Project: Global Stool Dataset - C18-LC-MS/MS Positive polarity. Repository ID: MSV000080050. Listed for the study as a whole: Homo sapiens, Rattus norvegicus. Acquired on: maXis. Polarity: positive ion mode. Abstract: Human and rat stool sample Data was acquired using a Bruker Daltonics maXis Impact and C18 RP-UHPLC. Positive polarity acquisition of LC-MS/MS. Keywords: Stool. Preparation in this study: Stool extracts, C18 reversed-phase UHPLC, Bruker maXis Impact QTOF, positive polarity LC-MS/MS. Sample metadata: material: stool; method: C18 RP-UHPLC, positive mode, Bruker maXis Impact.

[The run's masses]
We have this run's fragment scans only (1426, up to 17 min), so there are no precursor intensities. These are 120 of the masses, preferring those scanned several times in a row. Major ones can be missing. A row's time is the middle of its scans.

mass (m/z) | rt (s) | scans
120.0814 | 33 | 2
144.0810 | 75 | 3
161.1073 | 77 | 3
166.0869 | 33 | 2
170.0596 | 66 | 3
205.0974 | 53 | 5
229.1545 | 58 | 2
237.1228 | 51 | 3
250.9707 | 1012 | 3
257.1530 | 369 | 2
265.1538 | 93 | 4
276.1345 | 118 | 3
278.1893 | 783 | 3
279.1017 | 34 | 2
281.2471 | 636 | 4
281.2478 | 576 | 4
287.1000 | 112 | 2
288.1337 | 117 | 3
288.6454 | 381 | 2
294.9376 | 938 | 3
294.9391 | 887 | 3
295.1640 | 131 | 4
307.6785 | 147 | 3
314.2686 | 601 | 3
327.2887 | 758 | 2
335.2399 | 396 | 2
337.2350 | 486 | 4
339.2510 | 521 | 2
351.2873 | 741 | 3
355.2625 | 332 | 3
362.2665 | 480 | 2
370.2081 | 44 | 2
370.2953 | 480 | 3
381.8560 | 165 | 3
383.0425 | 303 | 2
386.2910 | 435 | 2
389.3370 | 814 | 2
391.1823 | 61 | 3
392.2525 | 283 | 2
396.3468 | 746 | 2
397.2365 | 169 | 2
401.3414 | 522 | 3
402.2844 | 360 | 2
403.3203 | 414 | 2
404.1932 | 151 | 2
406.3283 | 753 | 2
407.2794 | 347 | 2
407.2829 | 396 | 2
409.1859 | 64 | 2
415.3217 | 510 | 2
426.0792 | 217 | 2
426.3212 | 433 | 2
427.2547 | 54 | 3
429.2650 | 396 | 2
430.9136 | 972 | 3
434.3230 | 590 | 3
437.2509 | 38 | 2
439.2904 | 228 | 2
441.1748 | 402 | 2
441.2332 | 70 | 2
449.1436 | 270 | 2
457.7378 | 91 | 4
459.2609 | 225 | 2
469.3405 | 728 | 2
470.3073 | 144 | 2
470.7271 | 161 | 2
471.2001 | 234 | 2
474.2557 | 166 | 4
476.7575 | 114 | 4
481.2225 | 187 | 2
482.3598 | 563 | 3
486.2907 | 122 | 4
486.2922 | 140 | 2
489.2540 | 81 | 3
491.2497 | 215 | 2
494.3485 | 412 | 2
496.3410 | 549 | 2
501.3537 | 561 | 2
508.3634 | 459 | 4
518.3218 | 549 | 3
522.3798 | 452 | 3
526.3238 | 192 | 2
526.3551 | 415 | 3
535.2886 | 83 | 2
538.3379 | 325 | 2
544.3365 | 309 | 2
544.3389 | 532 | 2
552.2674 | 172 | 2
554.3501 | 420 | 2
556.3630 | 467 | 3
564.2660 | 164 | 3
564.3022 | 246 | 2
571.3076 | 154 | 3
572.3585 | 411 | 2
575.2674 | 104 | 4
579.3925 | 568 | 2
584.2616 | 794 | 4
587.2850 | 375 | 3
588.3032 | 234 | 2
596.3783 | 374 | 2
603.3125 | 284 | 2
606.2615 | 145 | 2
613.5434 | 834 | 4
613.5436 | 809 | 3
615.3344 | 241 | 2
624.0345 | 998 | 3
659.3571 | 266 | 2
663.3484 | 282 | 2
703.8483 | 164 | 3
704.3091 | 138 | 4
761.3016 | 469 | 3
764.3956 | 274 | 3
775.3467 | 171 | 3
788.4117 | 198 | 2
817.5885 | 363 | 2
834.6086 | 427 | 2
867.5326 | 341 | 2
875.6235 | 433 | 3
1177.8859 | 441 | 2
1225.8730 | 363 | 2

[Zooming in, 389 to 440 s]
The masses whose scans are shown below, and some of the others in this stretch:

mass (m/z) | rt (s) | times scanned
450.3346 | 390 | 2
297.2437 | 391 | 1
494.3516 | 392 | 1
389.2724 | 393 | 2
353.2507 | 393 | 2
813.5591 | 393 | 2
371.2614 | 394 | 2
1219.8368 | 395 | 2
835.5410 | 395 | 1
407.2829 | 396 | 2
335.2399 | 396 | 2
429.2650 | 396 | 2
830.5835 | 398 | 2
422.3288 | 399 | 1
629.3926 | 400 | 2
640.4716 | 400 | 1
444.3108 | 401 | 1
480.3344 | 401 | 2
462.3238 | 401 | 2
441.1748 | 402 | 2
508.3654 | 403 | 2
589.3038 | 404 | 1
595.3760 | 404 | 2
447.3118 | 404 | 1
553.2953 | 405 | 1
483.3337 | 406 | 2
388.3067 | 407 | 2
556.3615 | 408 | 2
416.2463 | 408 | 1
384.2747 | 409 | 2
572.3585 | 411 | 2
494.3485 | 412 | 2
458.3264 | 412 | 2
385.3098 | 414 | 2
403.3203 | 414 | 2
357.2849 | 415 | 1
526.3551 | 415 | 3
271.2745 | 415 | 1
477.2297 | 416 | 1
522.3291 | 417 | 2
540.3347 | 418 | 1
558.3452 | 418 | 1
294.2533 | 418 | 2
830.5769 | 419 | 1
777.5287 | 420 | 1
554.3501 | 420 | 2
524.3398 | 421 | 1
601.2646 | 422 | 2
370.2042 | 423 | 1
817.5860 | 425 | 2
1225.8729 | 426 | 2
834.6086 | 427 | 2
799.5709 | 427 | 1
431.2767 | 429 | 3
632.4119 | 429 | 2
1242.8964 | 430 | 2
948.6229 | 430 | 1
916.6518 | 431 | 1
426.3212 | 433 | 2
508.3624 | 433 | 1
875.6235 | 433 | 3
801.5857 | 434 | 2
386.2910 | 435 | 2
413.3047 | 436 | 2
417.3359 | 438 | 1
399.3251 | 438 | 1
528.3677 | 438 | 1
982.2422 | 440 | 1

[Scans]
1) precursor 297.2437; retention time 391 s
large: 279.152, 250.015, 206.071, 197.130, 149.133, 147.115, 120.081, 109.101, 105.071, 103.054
Fragments with one fitting formula: 149.133 C11H17+, 109.101 C8H13+. No formula scored well. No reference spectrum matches.

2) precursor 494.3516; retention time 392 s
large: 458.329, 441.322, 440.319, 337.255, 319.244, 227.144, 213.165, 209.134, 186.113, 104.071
Losses from the precursor: 2 H2O to 458.329, 3 H2O to 440.319. Fragments with one fitting formula: 104.071 C4H10NO2+. No formula scored well. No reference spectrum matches.

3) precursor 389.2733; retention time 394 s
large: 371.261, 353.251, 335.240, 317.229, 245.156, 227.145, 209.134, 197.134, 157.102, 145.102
Losses from the precursor: H2O to 371.261, 2 H2O to 353.251, 3 H2O to 335.240. Fragments with one fitting formula: 145.102 C11H13+. No formula scored well. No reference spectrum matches.

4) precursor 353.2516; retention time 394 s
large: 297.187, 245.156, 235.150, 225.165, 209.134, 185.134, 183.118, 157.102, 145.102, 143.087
Losses from the precursor: C4H8 to 297.187. No formula scored well. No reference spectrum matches.

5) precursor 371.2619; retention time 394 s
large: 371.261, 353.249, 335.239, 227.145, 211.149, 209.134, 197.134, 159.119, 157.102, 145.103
Losses from the precursor: H2O to 353.249, 2 H2O to 335.239. Fragments with one fitting formula: 157.102 C12H13+. No formula scored well. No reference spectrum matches.

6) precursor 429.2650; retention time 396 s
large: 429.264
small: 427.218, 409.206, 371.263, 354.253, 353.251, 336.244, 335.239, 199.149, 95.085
Best ion formula, uncertain: C26H37O5+. A better scan would help confirm this.

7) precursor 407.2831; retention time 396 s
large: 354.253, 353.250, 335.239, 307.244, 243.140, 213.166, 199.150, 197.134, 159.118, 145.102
Losses from the precursor: 3 H2O to 353.250. Fragments with one fitting formula: 159.118 C12H15+, 145.102 C11H13+. No formula scored well. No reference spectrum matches.

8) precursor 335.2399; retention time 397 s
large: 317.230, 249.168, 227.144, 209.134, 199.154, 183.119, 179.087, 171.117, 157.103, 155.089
Best ion formula, uncertain: C17H35O6+. May be an in-source fragment. Much of the strong signal is not assigned to this ion.

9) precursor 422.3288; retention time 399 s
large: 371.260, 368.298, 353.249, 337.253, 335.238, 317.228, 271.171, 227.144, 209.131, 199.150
Best ion formula, uncertain: C25H44NO4+. A better scan would help confirm this.

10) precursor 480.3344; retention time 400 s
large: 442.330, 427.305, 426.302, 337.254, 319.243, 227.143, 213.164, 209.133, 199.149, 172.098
[M+H]+, C27H45NO6, CC(NC(=O)CCC(C)C1CCC2C3C(O)CC4CC(O)CCC4(C)C3CC(O)C12C)C(=O)O, Ala-CA [level 2].
Peaks: 426.302 C27H40NO3+ loss of 3 H2O | 337.254 C24H33O+ | 319.243 C24H31+ | 227.143 C16H19O+ | 213.164 C16H21+ | 209.133 C16H17+ | 199.149 C15H19+ | 172.098 C8H14NO3+

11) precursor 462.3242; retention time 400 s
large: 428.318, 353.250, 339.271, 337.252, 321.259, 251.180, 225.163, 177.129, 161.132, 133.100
Best ion formula, uncertain: C27H44NO5+. Class: Steroids and steroid derivatives.
Peaks: 337.252 C24H33O+ | 321.259 C24H33+ | 251.180 C19H23+ | 225.163 C17H21+ | 161.132 C12H17+ | 133.100 C10H13+

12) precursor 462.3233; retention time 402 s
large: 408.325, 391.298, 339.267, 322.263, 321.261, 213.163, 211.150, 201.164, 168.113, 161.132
Best ion formula, uncertain: C27H44NO5+. This ion alone may not settle the call.

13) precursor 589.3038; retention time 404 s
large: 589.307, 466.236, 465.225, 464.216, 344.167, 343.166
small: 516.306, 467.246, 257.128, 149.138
[M+H]+ of C33H40N4O6; best candidate, uncertain: C=CC1=C(C)C(CC2=NC(=Cc3[nH]c(CC4NC(=O)C(C)=C4CC)c(C)c3CCC(=O)O)C(CCC(=O)O)=C2C)NC1=O.
Structure candidates for C33H40N4O6 [M+H]+, most likely first: C=CC1=C(C)C(CC2=NC(=Cc3[nH]c(CC4NC(=O)C(C)=C4CC)c(C)c3CCC(=O)O)C(CCC(=O)O)=C2C)NC1=O, p=0.51 | none of these, p=0.49
Peaks: 589.307 C33H41N4O6+ (precursor) | 467.246 C29H31N4O2+ | 465.225 C28H33O6+ | 464.216 C26H30N3O5+ | 343.166 C19H23N2O4+ | 257.128 C15H17N2O2+

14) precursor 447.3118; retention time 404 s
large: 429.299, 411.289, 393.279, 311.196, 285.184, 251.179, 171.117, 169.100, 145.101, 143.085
Ion formula C27H43O5+; adduct and structure open.
Peaks: 429.299 C27H41O4+ loss of H2O | 411.289 C27H39O3+ loss of 2 H2O | 393.279 C27H37O2+ loss of 3 H2O | 285.184 C19H25O2+ | 171.117 C13H15+ | 169.100 C13H13+ | 145.101 C11H13+ | 143.085 C11H11+

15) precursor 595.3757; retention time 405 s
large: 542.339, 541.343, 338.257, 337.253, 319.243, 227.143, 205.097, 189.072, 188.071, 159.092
Level 2: Trp-CA | C35H50N2O6 | [M+H]+ | CC(CCC(=O)NC(Cc1c[nH]c2ccccc12)C(=O)O)C1CCC2C3C(O)CC4CC(O)CCC4(C)C3CC(O)C12C.
Peaks: 541.343 C35H45N2O3+ loss of 3 H2O | 337.253 C24H33O+ | 319.243 C24H31+ | 227.143 C16H19O+ | 205.097 C11H13N2O2+ | 188.071 C11H10NO2+ | 159.092 C10H11N2+ tryptophan immonium

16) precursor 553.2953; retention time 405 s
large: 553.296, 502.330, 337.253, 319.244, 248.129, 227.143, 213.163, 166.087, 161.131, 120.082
Fragments with one fitting formula: 166.087 C9H12NO2+. No formula scored well. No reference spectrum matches.

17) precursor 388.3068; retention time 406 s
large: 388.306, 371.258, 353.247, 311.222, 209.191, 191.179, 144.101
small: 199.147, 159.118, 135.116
Fragments with one fitting formula: 135.116 C10H15+. Candidate ion formulas, none certain: C21H42NO5+, score 0.45. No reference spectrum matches.

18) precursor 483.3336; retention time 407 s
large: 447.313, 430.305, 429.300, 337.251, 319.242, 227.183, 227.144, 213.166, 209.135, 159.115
Losses from the precursor: 2 H2O to 447.313, 3 H2O to 429.300. No formula scored well. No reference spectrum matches.

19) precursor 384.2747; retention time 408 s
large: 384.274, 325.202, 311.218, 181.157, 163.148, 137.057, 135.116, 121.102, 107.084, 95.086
Best ion formula, uncertain: C21H38NO5+.
Peaks: 384.274 C21H38NO5+ (precursor) | 325.202 C18H29O5+ loss of C3H9N | 181.157 C12H21O+ | 163.148 C12H19+ | 135.116 C10H15+ | 121.102 C9H13+ | 107.084 C8H11+ | 95.086 C7H11+

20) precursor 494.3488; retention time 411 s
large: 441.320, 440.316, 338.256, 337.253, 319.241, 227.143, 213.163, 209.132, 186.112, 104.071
Tentatively CCOC(=O)CNC(=O)CCC(C)C1CCC2C3C(O)CC4CC(O)CCC4(C)C3CC(O)C12C or a related isomer (C28H47NO6, [M+H]+).
Structure candidates for C28H47NO6 [M+H]+, most likely first: CCOC(=O)CNC(=O)CCC(C)C1CCC2C3C(O)CC4CC(O)CCC4(C)C3CC(O)C12C, p=0.26 | none of these, p=0.74
Peaks: 440.316 C28H42NO3+ loss of 3 H2O | 227.143 C16H19O+ | 213.163 C16H21+ | 209.132 C16H17+ | 186.112 C9H16NO3+ | 104.071 C4H10NO2+

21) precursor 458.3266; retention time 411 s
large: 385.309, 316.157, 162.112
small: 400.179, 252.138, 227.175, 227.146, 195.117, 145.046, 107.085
Fragments with one fitting formula: 107.085 C8H11+. No formula scored well. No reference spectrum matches.

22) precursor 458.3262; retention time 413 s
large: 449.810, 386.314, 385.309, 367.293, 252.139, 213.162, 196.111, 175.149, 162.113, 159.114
Best ion formula, uncertain: C28H44NO4+.

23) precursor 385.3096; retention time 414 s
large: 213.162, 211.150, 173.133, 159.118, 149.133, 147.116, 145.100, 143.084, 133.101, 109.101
Ion formula C26H41O2+; adduct and structure open. Class: Steroids and steroid derivatives.
Peaks: 173.133 C13H17+ | 159.118 C12H15+ | 149.133 C11H17+ | 147.116 C11H15+ | 145.100 C11H13+ | 143.084 C11H11+ | 133.101 C10H13+ | 109.101 C8H13+

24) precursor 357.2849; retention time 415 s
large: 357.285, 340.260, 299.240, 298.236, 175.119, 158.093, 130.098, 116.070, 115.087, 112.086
Formula C18H36N4O3, ion [M+H]+. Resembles Arg-C12:0 (C(CC)CCCCCCCCC(=O)NC(CCCN=C(N)N)C(=O)O) but not peak for peak; possibly an isomer. Chain isomers are possible.
Peaks: 357.285 C18H37N4O3+ (precursor) | 340.260 C18H34N3O3+ loss of NH3 | 298.236 C17H32NO3+ loss of CH5N3 | 175.119 C6H15N4O2+ | 130.098 C5H12N3O+ | 116.070 C5H10NO2+ | 115.087 C5H11N2O+ | 112.086 C5H10N3+

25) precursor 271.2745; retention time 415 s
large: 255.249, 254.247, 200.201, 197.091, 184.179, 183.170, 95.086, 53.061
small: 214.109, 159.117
Tentatively putrescine-C12:0, CCCCCCCCCCCC(=O)NCCCCN or a related isomer (C16H34N2O, [M+H]+).
Structure candidates for C16H34N2O [M+H]+, most likely first: putrescine-C12:0, CCCCCCCCCCCC(=O)NCCCCN, p=0.45 | CCCCCCCCCCCCC(=O)NCCCN (in silico), p=0.03 | none of these, p=0.52
Peaks: 254.247 C16H32NO+ loss of NH3 | 200.201 C12H26NO+ loss of C4H9N | 95.086 C7H11+

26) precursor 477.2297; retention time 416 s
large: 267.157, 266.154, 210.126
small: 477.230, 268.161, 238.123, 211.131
Putatively Loperamide (C29H33ClN2O2, [M+H]+): CN(C)C(=O)C(CCN1CCC(O)(c2ccc(Cl)cc2)CC1)(c1ccccc1)c1ccccc1.
Peaks: 477.230 C29H34ClN2O2+ (precursor) | 266.154 C18H20NO+ | 238.123 C16H16NO+

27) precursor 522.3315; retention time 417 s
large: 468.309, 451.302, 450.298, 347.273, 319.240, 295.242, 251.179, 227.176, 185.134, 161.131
No formula scored well. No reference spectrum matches.

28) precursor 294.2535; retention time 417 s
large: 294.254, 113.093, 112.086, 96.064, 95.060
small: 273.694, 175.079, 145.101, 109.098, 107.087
Tentatively histamine-C12:0, CCCCCCCCCCCC(=O)NCCc1ncc[nH]1 or a related isomer (C17H31N3O, [M+H]+).
Structure candidates for C17H31N3O [M+H]+, most likely first: histamine-C12:0, CCCCCCCCCCCC(=O)NCCc1ncc[nH]1, p=0.24 | none of these, p=0.76
Peaks: 294.254 C17H32N3O+ (precursor) | 145.101 C11H13+ | 112.086 C5H10N3+ | 95.060 C5H7N2+

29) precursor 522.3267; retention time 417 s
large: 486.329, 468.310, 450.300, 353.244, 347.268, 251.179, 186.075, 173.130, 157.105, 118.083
Best ion formula, uncertain: C29H48NO5S+. A better scan would help confirm this.
Peaks: 251.179 C19H23+ | 186.075 C8H12NO4+ | 157.105 C9H17S+

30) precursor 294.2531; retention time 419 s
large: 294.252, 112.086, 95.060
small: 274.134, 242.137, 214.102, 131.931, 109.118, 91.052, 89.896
Likely formula C17H31N3O ([M+H]+, ion C17H32N3O+).
Structure candidates for C17H31N3O [M+H]+, most likely first: histamine-C12:0, CCCCCCCCCCCC(=O)NCCc1ncc[nH]1, p=0.10 | none of these, p=0.90
Peaks: 294.252 C17H32N3O+ (precursor) | 112.086 C5H10N3+ | 95.060 C5H7N2+

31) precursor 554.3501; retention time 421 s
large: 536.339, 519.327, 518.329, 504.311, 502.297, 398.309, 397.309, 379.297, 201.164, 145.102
Best ion formula, uncertain: C30H52NO6S+. Class: Steroids and steroid derivatives.
Peaks: 536.339 C30H50NO5S+ loss of H2O | 518.329 C30H48NO4S+ loss of 2 H2O | 504.311 C29H46NO4S+ | 502.297 C29H44NO4S+ | 398.309 C23H44NO2S+ | 397.309 C27H41O2+ | 379.297 C27H39O+ | 201.164 C15H21+ | 145.102 C11H13+

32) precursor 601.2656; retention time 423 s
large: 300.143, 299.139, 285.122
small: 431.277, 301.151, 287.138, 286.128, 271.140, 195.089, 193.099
Best ion formula, uncertain: C33H37N4O7+.
Structure candidates for C33H36N4O7 [M+H]+, most likely first: C=CC1=C(C)C(=Cc2[nH]c(Cc3[nH]c(C=C4NC(=O)C(C)=C4C=C)c(C)c3CCC(=O)O)c(CCC(=O)O)c2C)N(O)C1=O, p=0.07 | C=CC1=C(C)C(=Cc2[nH]c(Cc3[nH]c(C=C4NC(=O)C(C)=C4C=C)c(C)c3CCC(=O)O)c(CCC(=O)O)c2C)[NH+]([O-])C1=O, p=0.05 | C=CC1=C(C)C(=Cc2[nH]c(CC3=C(CCC(=O)O)C4(C)OC5(C=C4N3)NC(=O)C(C)=C5C=C)c(CCC(=O)O)c2C)NC1=O, p=0.04 | none of these, p=0.84
Peaks: 301.151 C12H21N4O5+ | 299.139 C17H19N2O3+ | 287.138 C16H19N2O3+ | 285.122 C16H17N2O3+ | 271.140 C11H19N4O4+

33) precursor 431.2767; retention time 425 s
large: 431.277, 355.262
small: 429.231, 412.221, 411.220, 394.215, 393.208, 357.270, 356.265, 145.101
Ion formula C24H40NaO5+; adduct and structure open.

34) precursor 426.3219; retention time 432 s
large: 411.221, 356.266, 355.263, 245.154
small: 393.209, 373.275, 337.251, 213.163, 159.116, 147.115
[M+NH4]+ of C24H40O5: cholic acid, CC(CCC(=O)O)C1CCC2C3C(O)CC4CC(O)CCC4(C)C3CC(O)C12C, or an isomer much like it.
Structure candidates for C24H40O5 [M+NH4]+, most likely first: cholic acid, CC(CCC(=O)O)C1CCC2C3C(O)CC4CC(O)CCC4(C)C3CC(O)C12C, p=0.42 | CC(CCC(=O)O)C1C(O)CC2C3C(O)CC4CCCCC4(C)C3CC(O)C21C, p=0.06 | CC(CCC(=O)O)C1CC(O)C2C3CCC4CC(O)CCC4(C)C3C(O)CC12C, p=0.06 | avicholic acid, CC(CCC(=O)O)C1C(O)CC2C3C(O)CC4CC(O)CCC4(C)C3CCC21C, p=0.05 | CC(CCC(=O)O)C1CCC2C3C(O)CC4CC(O)CCC4(C)C3C(O)CC12C, p=0.03 | none of these, p=0.38
Peaks: 373.275 C24H37O3+ loss of 2 H2O + NH3 | 355.263 C24H35O2+ | 337.251 C24H33O+ | 213.163 C16H21+ | 159.116 C12H15+

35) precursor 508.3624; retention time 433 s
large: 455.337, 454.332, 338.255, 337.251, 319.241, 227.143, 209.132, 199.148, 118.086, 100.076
[M+H]+ of Val-CA (C29H49NO6); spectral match. CC(C)C(NC(=O)CCC(C)C1CCC2C3C(O)CC4CC(O)CCC4(C)C3CC(O)C12C)C(=O)O.
Peaks: 454.332 C29H44NO3+ loss of 3 H2O | 227.143 C16H19O+ | 209.132 C16H17+ | 199.148 C15H19+ | 118.086 C5H12NO2+

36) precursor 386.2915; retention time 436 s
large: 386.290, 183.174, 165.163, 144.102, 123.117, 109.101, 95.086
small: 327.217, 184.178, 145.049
Likely formula C21H39NO5 ([M+H]+, ion C21H40NO5+).
Peaks: 386.290 C21H40NO5+ (precursor) | 327.217 C18H31O5+ loss of C3H9N | 183.174 C12H23O+ | 165.163 C12H21+ | 145.049 C6H9O4+ | 144.102 C7H14NO2+ | 123.117 C9H15+ | 109.101 C8H13+ | 95.086 C7H11+

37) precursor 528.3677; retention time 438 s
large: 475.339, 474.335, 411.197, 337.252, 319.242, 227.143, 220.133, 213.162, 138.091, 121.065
Likely formula C32H49NO5 ([M+H]+, ion C32H50NO5+).
Structure candidates for C32H49NO5 [M+H]+, most likely first: COc1ccc(CNC(=O)CCC(C)C2CCC3C4C(O)CC5CC(O)CCC5(C)C4CC(O)C23C)cc1, p=0.06 | Cholyl Tyramine, CC(CCC(=O)NCCc1ccc(O)cc1)C1CCC2C3C(O)CC4CC(O)CCC4(C)C3CC(O)C12C (in silico), p=0.05 | COc1ccccc1CNC(=O)CCC(C)C1CCC2C3C(O)CC4CC(O)CCC4(C)C3CC(O)C12C, p=0.05 | none of these, p=0.84
Peaks: 474.335 C32H44NO2+ loss of 3 H2O | 337.252 C24H33O+ | 319.242 C24H31+ | 227.143 C16H19O+ | 220.133 C13H18NO2+ | 213.162 C16H21+ | 138.091 C8H12NO+ | 121.065 C8H9O+

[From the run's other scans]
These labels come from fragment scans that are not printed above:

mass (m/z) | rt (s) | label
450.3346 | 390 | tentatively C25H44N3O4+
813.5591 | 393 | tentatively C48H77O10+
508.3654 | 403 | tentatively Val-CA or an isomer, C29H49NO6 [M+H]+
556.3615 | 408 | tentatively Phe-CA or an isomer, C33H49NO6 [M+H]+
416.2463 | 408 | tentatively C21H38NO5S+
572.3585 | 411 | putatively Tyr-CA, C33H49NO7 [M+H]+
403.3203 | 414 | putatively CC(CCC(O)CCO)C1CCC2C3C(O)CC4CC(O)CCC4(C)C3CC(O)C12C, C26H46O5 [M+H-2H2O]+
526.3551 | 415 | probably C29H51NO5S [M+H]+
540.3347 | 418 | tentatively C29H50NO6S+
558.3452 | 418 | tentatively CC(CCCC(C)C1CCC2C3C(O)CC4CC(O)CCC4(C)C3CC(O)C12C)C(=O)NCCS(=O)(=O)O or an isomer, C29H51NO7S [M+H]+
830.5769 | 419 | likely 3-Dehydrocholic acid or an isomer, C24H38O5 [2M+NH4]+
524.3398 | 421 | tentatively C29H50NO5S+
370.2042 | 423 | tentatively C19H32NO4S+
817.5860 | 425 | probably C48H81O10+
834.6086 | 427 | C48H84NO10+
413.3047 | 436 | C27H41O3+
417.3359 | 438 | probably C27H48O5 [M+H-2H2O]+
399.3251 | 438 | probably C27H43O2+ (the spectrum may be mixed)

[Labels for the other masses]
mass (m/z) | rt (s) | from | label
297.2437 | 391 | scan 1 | unlabelled
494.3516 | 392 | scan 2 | unlabelled
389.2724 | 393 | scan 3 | unlabelled
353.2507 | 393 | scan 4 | unlabelled
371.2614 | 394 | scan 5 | unlabelled
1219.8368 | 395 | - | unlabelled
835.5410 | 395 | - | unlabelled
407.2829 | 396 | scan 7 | unlabelled
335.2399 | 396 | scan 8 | tentatively C17H35O6+ (the spectrum may be mixed)
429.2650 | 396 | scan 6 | tentatively C26H37O5+
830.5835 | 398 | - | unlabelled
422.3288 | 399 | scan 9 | tentatively C25H44NO4+
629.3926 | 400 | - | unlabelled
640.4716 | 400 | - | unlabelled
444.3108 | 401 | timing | probably [M+H-2H2O]+ of the molecule that gives 480.3344 (putatively Ala-CA)
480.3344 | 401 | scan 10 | putatively Ala-CA, C27H45NO6 [M+H]+
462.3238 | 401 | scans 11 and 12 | tentatively C27H44NO5+
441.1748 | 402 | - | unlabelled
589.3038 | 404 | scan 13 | tentatively C=CC1=C(C)C(CC2=NC(=Cc3[nH]c(CC4NC(=O)C(C)=C4CC)c(C)c3CCC(=O)O)C(CCC(=O)O)=C2C)NC1=O, C33H40N4O6 [M+H]+
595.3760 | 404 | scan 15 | putatively Trp-CA, C35H50N2O6 [M+H]+
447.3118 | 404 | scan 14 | C27H43O5+
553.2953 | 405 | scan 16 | unlabelled
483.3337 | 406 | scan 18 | unlabelled
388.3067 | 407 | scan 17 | unlabelled
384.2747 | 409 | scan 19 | tentatively C21H38NO5+
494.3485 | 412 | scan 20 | tentatively CCOC(=O)CNC(=O)CCC(C)C1CCC2C3C(O)CC4CC(O)CCC4(C)C3CC(O)C12C or an isomer, C28H47NO6 [M+H]+
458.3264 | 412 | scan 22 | tentatively C28H44NO4+
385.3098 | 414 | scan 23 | C26H41O2+
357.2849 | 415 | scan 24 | tentatively Arg-C12:0 or an isomer, C18H36N4O3 [M+H]+
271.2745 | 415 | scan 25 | tentatively putrescine-C12:0 or an isomer, C16H34N2O [M+H]+
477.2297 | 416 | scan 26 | putatively Loperamide, C29H33ClN2O2 [M+H]+
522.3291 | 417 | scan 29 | tentatively C29H48NO5S+
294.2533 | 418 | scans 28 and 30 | tentatively histamine-C12:0 or an isomer, C17H31N3O [M+H]+
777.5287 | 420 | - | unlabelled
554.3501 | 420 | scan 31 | tentatively C30H52NO6S+
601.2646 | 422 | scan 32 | tentatively C33H37N4O7+
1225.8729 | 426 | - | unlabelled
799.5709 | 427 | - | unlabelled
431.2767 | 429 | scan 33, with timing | probably [M+Na]+ of the molecule that gives 426.3212 (cholic acid or an isomer)
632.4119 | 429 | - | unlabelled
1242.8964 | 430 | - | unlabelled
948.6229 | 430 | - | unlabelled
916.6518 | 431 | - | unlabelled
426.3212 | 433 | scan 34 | cholic acid or an isomer, C24H40O5 [M+NH4]+
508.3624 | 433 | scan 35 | putatively Val-CA, C29H49NO6 [M+H]+
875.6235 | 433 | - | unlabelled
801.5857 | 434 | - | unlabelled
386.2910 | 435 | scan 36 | probably C21H39NO5 [M+H]+
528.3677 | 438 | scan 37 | probably C32H49NO5 [M+H]+
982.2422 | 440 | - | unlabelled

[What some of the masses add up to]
- At 401 s, 2 masses probably come from one molecule, putatively Ala-CA (C27H45NO6): 480.3344 [M+H]+ and 444.3108 [M+H-2H2O]+.
- At 433 s, 2 masses probably come from one molecule, cholic acid or an isomer (C24H40O5): 426.3212 [M+NH4]+ and 431.2767 [M+Na]+.